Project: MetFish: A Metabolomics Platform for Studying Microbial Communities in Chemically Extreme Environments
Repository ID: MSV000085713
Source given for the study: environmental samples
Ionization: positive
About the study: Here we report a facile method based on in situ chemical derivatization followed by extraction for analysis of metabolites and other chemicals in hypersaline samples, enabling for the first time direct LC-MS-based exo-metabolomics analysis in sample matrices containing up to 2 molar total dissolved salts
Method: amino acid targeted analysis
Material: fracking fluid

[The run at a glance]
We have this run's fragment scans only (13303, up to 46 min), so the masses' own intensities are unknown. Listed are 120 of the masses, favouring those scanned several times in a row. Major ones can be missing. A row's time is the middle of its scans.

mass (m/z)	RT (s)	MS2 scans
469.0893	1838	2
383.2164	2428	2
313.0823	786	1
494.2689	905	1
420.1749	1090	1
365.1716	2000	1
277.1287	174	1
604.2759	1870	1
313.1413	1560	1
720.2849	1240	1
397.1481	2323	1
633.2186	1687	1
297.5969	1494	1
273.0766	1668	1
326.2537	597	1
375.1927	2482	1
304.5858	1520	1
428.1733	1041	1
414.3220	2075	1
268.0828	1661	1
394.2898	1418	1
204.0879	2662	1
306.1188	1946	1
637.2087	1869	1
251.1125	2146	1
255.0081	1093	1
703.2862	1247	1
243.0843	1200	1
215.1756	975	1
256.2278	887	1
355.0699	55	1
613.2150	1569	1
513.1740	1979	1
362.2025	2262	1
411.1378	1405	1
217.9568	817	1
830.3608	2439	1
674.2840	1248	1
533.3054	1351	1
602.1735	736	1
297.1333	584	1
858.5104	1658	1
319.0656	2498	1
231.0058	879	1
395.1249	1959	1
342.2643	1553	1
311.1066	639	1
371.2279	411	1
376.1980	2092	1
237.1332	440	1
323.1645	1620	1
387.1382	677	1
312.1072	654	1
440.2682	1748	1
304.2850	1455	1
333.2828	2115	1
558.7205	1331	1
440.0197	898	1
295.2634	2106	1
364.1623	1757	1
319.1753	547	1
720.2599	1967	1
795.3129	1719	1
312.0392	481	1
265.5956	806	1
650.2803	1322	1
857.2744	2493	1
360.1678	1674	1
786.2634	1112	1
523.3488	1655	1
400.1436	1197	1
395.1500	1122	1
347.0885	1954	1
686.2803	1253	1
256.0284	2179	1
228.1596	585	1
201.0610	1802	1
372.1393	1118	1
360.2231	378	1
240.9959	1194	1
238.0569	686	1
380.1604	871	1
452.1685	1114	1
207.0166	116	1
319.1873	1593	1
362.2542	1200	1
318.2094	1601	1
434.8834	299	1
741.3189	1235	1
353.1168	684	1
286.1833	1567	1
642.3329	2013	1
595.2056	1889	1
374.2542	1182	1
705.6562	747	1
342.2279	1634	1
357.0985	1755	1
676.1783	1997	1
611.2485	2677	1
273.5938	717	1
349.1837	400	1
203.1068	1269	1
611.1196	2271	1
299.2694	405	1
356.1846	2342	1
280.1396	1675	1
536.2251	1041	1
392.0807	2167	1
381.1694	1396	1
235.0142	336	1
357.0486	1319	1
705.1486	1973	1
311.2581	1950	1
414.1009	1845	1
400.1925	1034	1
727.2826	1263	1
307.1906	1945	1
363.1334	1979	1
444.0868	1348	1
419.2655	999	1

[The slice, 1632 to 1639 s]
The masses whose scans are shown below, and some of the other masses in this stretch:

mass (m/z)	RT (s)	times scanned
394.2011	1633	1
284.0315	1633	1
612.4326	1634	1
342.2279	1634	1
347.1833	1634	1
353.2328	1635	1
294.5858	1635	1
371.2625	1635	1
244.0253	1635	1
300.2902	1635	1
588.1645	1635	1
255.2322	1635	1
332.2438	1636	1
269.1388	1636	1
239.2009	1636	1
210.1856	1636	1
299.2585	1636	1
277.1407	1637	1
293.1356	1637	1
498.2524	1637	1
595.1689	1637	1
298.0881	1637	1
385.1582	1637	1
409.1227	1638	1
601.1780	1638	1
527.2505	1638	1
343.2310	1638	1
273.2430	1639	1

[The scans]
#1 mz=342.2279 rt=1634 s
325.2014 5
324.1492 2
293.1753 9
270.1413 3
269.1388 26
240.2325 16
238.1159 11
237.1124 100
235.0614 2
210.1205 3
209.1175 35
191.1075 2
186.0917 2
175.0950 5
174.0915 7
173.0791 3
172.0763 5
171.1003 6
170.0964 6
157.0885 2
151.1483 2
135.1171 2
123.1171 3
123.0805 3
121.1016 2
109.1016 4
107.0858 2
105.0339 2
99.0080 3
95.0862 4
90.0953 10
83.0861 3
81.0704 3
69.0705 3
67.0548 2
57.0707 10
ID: Tentative composition C18H32NO5+.

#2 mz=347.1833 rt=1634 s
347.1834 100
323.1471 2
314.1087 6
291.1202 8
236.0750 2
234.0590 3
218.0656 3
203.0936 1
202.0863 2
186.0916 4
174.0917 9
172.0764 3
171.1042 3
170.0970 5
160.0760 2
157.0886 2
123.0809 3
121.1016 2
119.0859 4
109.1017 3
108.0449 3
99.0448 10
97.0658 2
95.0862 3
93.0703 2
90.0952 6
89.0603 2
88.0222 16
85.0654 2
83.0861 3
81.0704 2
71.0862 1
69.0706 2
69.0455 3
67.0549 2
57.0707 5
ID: Tentative composition C18H28NaO5+. This ion alone may not settle the call.

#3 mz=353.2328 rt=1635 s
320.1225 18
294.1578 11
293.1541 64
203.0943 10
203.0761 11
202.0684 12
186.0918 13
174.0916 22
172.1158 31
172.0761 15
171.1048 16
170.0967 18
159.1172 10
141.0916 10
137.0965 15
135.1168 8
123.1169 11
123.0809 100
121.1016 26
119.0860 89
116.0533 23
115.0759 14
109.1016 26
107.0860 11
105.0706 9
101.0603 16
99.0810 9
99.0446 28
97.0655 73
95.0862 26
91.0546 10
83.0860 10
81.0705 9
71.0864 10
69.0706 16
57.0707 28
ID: The ion is C20H33O5+. Estimated probability 0.97.
Peak assignments:
159.1172 C12H15+
141.0916 C8H13O2+
137.0965 C9H13O+
135.1168 C10H15+
123.1169 C9H15+
123.0809 C8H11O+
121.1016 C9H13+
119.0860 C9H11+
115.0759 C6H11O2+
109.1016 C8H13+
107.0860 C8H11+
105.0706 C8H9+
101.0603 C5H9O2+
99.0810 C6H11O+
99.0446 C5H7O2+
97.0655 C6H9O+
95.0862 C7H11+
91.0546 C7H7+
83.0860 C6H11+
81.0705 C6H9+
71.0864 C5H11+
69.0706 C5H9+
57.0707 C4H9+

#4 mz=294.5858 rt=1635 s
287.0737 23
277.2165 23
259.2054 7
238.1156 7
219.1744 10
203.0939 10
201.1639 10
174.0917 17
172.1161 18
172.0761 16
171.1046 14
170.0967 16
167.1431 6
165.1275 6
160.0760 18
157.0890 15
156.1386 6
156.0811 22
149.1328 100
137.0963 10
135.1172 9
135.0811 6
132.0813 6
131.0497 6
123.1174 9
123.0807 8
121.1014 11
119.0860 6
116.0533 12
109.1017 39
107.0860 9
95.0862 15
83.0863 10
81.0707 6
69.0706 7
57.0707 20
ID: By mass alone: 83.0863 C6H11+, 81.0707 C6H9+, 69.0706 C5H9+, 57.0707 C4H9+.

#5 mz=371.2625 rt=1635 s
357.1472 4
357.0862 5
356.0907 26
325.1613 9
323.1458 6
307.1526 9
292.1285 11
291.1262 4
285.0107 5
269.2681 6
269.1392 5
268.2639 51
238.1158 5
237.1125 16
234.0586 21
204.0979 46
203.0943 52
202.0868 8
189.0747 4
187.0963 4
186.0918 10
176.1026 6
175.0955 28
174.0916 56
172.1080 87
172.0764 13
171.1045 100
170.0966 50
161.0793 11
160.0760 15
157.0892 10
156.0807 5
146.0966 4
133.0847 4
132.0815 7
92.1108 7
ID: By mass alone: 132.0815 C9H10N+.

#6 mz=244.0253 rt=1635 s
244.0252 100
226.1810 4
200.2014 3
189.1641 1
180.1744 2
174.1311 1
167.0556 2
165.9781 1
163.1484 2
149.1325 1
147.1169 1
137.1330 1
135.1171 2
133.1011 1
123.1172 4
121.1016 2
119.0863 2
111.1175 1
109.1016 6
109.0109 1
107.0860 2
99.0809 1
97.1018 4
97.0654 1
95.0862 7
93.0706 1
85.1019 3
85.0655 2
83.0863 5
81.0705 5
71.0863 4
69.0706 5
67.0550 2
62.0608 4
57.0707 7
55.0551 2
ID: Neutral losses: C6H6 to 165.9781. By mass alone: 62.0608 C2H8NO+.

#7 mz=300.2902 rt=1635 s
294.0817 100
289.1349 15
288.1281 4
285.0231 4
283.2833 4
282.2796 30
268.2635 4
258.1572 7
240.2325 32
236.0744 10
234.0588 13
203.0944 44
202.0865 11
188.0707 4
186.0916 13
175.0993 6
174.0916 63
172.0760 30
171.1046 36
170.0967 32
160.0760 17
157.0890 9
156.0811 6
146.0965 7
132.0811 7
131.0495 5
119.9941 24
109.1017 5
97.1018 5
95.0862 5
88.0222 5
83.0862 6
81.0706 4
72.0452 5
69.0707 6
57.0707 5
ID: The ion is C18H38NO2+. Some main peaks are unassigned, so the spectrum may be mixed.

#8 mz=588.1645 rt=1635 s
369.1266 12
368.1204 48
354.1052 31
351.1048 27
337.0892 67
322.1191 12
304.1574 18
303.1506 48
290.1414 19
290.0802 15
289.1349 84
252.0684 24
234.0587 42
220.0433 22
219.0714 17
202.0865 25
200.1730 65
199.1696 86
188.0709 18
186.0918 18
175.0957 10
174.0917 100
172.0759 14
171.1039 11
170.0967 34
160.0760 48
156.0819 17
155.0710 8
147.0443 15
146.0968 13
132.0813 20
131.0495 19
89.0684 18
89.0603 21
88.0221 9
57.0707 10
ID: By mass alone: 156.0819 C11H10N+, 155.0710 C8H11O3+, 146.0968 C10H12N+, 132.0813 C9H10N+, 89.0603 C4H9O2+, 57.0707 C4H9+.

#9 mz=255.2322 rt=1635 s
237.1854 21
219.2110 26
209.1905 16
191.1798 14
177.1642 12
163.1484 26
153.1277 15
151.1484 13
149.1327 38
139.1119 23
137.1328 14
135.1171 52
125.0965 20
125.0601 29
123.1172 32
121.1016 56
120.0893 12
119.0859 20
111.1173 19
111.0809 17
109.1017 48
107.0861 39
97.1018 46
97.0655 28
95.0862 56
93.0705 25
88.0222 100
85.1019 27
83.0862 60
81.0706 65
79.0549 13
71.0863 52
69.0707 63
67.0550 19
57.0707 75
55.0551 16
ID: The ion is C16H31O2+. Estimated probability 1.00.
Peak assignments:
219.2110 C16H27+
209.1905 C14H25O+
191.1798 C14H23+
177.1642 C13H21+
153.1277 C10H17O+
151.1484 C11H19+
139.1119 C9H15O+
137.1328 C10H17+
135.1171 C10H15+
125.0965 C8H13O+
123.1172 C9H15+
121.1016 C9H13+
119.0859 C9H11+
111.1173 C8H15+
111.0809 C7H11O+
109.1017 C8H13+
107.0861 C8H11+
97.1018 C7H13+
97.0655 C6H9O+
95.0862 C7H11+
93.0705 C7H9+
85.1019 C6H13+
83.0862 C6H11+
81.0706 C6H9+
79.0549 C6H7+
71.0863 C5H11+
69.0707 C5H9+
67.0550 C5H7+
57.0707 C4H9+
55.0551 C4H7+

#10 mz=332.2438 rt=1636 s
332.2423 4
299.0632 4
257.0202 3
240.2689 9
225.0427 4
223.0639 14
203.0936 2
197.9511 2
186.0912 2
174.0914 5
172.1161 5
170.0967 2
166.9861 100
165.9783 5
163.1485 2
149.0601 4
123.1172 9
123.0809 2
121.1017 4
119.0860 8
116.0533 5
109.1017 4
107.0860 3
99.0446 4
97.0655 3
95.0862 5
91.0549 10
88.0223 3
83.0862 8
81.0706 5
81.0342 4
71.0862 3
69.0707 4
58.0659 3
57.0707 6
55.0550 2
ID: By mass alone: 123.1172 C9H15+, 119.0860 C9H11+, 91.0549 C7H7+, 83.0862 C6H11+, 57.0707 C4H9+.

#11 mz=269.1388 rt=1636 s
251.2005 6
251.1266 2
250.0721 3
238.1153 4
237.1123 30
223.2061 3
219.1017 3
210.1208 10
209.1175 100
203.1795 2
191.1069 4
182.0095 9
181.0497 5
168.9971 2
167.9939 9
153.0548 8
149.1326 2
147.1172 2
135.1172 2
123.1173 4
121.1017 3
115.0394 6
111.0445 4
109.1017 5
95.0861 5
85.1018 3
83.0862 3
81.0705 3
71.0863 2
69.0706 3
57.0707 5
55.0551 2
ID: Ion C14H21O5+, likely [M+H]+ of C14H20O5; structure open. Estimated probability 0.81.
Peak assignments:
237.1123 C13H17O4+
209.1175 C12H17O3+
181.0497 C9H9O4+
153.0548 C8H9O3+
115.0394 C5H7O3+
109.1017 C8H13+
95.0861 C7H11+
57.0707 C4H9+

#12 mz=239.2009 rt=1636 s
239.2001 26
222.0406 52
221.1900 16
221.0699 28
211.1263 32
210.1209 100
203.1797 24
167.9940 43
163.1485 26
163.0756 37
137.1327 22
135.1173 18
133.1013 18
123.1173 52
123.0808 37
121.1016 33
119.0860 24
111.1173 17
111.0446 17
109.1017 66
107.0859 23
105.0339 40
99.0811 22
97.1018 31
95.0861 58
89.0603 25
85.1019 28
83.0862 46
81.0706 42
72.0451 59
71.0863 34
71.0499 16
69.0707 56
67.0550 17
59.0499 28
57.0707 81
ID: The ion is C15H27O2+. Estimated probability 0.98.
Peak assignments:
239.2001 C15H27O2+ precursor
203.1797 C15H23+
163.1485 C12H19+
137.1327 C10H17+
135.1173 C10H15+
123.1173 C9H15+
123.0808 C8H11O+
121.1016 C9H13+
119.0860 C9H11+
111.1173 C8H15+
111.0446 C6H7O2+
109.1017 C8H13+
107.0859 C8H11+
99.0811 C6H11O+
97.1018 C7H13+
95.0861 C7H11+
85.1019 C6H13+
83.0862 C6H11+
81.0706 C6H9+
71.0863 C5H11+
71.0499 C4H7O+
69.0707 C5H9+
67.0550 C5H7+
59.0499 C3H7O+
57.0707 C4H9+

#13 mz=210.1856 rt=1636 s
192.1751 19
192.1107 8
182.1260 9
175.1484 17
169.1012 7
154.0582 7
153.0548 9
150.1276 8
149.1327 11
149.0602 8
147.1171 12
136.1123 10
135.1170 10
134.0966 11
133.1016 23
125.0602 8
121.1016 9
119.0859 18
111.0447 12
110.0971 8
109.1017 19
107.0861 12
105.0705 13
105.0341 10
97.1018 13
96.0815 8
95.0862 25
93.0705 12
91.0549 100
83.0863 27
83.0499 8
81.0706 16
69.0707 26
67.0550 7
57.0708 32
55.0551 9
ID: The ion is C13H24NO+. Estimated probability 1.00.
Peak assignments:
192.1751 C13H22N+
175.1484 C13H19+
150.1276 C10H16N+
149.1327 C11H17+
147.1171 C11H15+
135.1170 C10H15+
133.1016 C10H13+
121.1016 C9H13+
109.1017 C8H13+
107.0861 C8H11+
105.0705 C8H9+
97.1018 C7H13+
95.0862 C7H11+
93.0705 C7H9+
91.0549 C7H7+
83.0863 C6H11+
83.0499 C5H7O+
81.0706 C6H9+
69.0707 C5H9+
67.0550 C5H7+
57.0708 C4H9+
55.0551 C4H7+

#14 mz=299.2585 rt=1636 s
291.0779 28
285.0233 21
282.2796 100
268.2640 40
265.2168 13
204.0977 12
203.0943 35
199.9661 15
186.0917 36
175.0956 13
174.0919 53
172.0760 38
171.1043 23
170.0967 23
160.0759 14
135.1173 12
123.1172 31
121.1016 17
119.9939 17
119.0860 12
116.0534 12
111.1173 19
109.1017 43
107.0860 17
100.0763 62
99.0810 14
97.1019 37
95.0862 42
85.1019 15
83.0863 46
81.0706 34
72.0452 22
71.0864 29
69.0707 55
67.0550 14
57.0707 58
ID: The ion is C18H35O3+.

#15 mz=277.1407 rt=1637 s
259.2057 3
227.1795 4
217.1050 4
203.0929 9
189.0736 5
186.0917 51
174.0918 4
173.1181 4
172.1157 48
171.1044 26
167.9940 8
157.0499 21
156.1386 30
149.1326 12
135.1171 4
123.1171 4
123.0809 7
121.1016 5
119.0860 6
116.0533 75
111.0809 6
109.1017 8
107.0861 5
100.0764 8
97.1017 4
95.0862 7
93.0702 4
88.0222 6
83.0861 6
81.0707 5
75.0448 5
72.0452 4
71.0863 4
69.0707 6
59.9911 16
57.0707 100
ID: Ion C12H25N2OS2+, likely [M+H]+ of C12H24N2OS2; structure open. This scan alone may not settle the call. Estimated probability 0.86.
Peak assignments:
203.0929 C10H19S2+
172.1157 C9H18NS+
156.1386 C9H18NO+
149.1326 C11H17+
135.1171 C10H15+
123.1171 C9H15+
123.0809 C8H11O+
121.1016 C9H13+
119.0860 C9H11+
116.0533 C5H10NS+
111.0809 C7H11O+
109.1017 C8H13+
107.0861 C8H11+
100.0764 C5H10NO+
97.1017 C7H13+
95.0862 C7H11+
88.0222 C3H6NS+
83.0861 C6H11+
81.0707 C6H9+
71.0863 C5H11+
69.0707 C5H9+
59.9911 CH2NS+
57.0707 C4H9+

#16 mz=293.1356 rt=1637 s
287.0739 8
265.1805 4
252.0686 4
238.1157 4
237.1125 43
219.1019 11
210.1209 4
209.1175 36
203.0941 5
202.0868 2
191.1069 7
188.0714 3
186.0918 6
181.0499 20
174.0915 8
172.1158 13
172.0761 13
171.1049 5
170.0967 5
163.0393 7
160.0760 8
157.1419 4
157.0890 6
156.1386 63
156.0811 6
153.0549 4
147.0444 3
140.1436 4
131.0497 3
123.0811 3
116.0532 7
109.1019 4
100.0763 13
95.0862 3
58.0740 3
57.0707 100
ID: By mass alone: 100.0763 C5H10NO+, 57.0707 C4H9+.

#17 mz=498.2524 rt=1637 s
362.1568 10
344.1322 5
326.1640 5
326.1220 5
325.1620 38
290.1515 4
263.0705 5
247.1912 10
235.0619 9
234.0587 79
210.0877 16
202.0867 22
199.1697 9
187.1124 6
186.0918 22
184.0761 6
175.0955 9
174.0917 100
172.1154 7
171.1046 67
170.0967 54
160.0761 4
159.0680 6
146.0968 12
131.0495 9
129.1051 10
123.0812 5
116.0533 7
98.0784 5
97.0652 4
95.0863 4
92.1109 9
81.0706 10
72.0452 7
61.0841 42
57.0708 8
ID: By mass alone: 146.0968 C10H12N+, 123.0812 C8H11O+, 81.0706 C6H9+, 72.0452 C3H6NO+, 57.0708 C4H9+.

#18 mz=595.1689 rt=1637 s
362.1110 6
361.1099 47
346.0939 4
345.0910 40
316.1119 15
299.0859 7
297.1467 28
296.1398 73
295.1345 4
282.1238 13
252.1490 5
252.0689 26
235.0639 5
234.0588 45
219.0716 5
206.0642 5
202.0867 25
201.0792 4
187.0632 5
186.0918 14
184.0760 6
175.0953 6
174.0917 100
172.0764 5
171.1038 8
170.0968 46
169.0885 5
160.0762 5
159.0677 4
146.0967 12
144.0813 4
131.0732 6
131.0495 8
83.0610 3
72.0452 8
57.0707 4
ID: Tentative formulas, best first: C31H28N2NaO9+, score 0.08. By mass alone: 146.0967 C10H12N+, 72.0452 C3H6NO+.

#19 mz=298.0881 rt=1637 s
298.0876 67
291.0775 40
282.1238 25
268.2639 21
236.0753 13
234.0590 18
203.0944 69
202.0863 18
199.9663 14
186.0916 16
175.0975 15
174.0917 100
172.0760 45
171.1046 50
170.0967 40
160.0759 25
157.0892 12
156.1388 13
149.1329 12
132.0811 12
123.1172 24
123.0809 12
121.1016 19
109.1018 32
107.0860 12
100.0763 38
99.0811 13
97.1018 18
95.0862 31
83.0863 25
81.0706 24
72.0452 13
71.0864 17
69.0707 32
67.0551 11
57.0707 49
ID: Tentative formulas, best first: C17H13FNO3+, score 0.60. The first would be C17H12FNO3 as [M+H]+. Under C17H13FNO3+: fragments: 172.0760 C11H10NO+, 160.0759 C10H10NO+, 132.0811 C9H10N+, 72.0452 C3H6NO+, 67.0551 C5H7+.

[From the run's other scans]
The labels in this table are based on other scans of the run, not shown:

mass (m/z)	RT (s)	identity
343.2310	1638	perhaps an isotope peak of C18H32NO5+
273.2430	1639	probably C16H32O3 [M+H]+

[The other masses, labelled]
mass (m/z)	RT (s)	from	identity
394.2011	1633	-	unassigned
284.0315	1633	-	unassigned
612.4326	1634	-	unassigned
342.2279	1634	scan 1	tentatively C18H32NO5+
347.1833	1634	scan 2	tentatively C18H28NaO5+
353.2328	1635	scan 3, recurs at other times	C20H33O5+ (perhaps background, or a peak's tail)
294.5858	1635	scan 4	unassigned
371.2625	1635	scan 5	unassigned
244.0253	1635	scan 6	unassigned
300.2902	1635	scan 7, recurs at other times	probably C18H38NO2+ (the spectrum may be mixed) (perhaps background, or a peak's tail)
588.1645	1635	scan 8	unassigned
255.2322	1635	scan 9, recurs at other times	C16H31O2+ (perhaps background, or a peak's tail)
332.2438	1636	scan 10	unassigned
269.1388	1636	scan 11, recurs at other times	probably C14H20O5 [M+H]+ (perhaps background, or a peak's tail)
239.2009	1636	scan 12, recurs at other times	C15H27O2+ (perhaps background, or a peak's tail)
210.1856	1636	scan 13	C13H24NO+
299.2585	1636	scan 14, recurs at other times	probably C18H35O3+ (perhaps background, or a peak's tail)
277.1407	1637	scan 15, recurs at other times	probably C12H24N2OS2 [M+H]+ (perhaps background, or a peak's tail)
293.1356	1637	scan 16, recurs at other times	unassigned (perhaps background, or a peak's tail)
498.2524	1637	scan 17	unassigned
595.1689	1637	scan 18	unassigned
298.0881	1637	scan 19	unassigned
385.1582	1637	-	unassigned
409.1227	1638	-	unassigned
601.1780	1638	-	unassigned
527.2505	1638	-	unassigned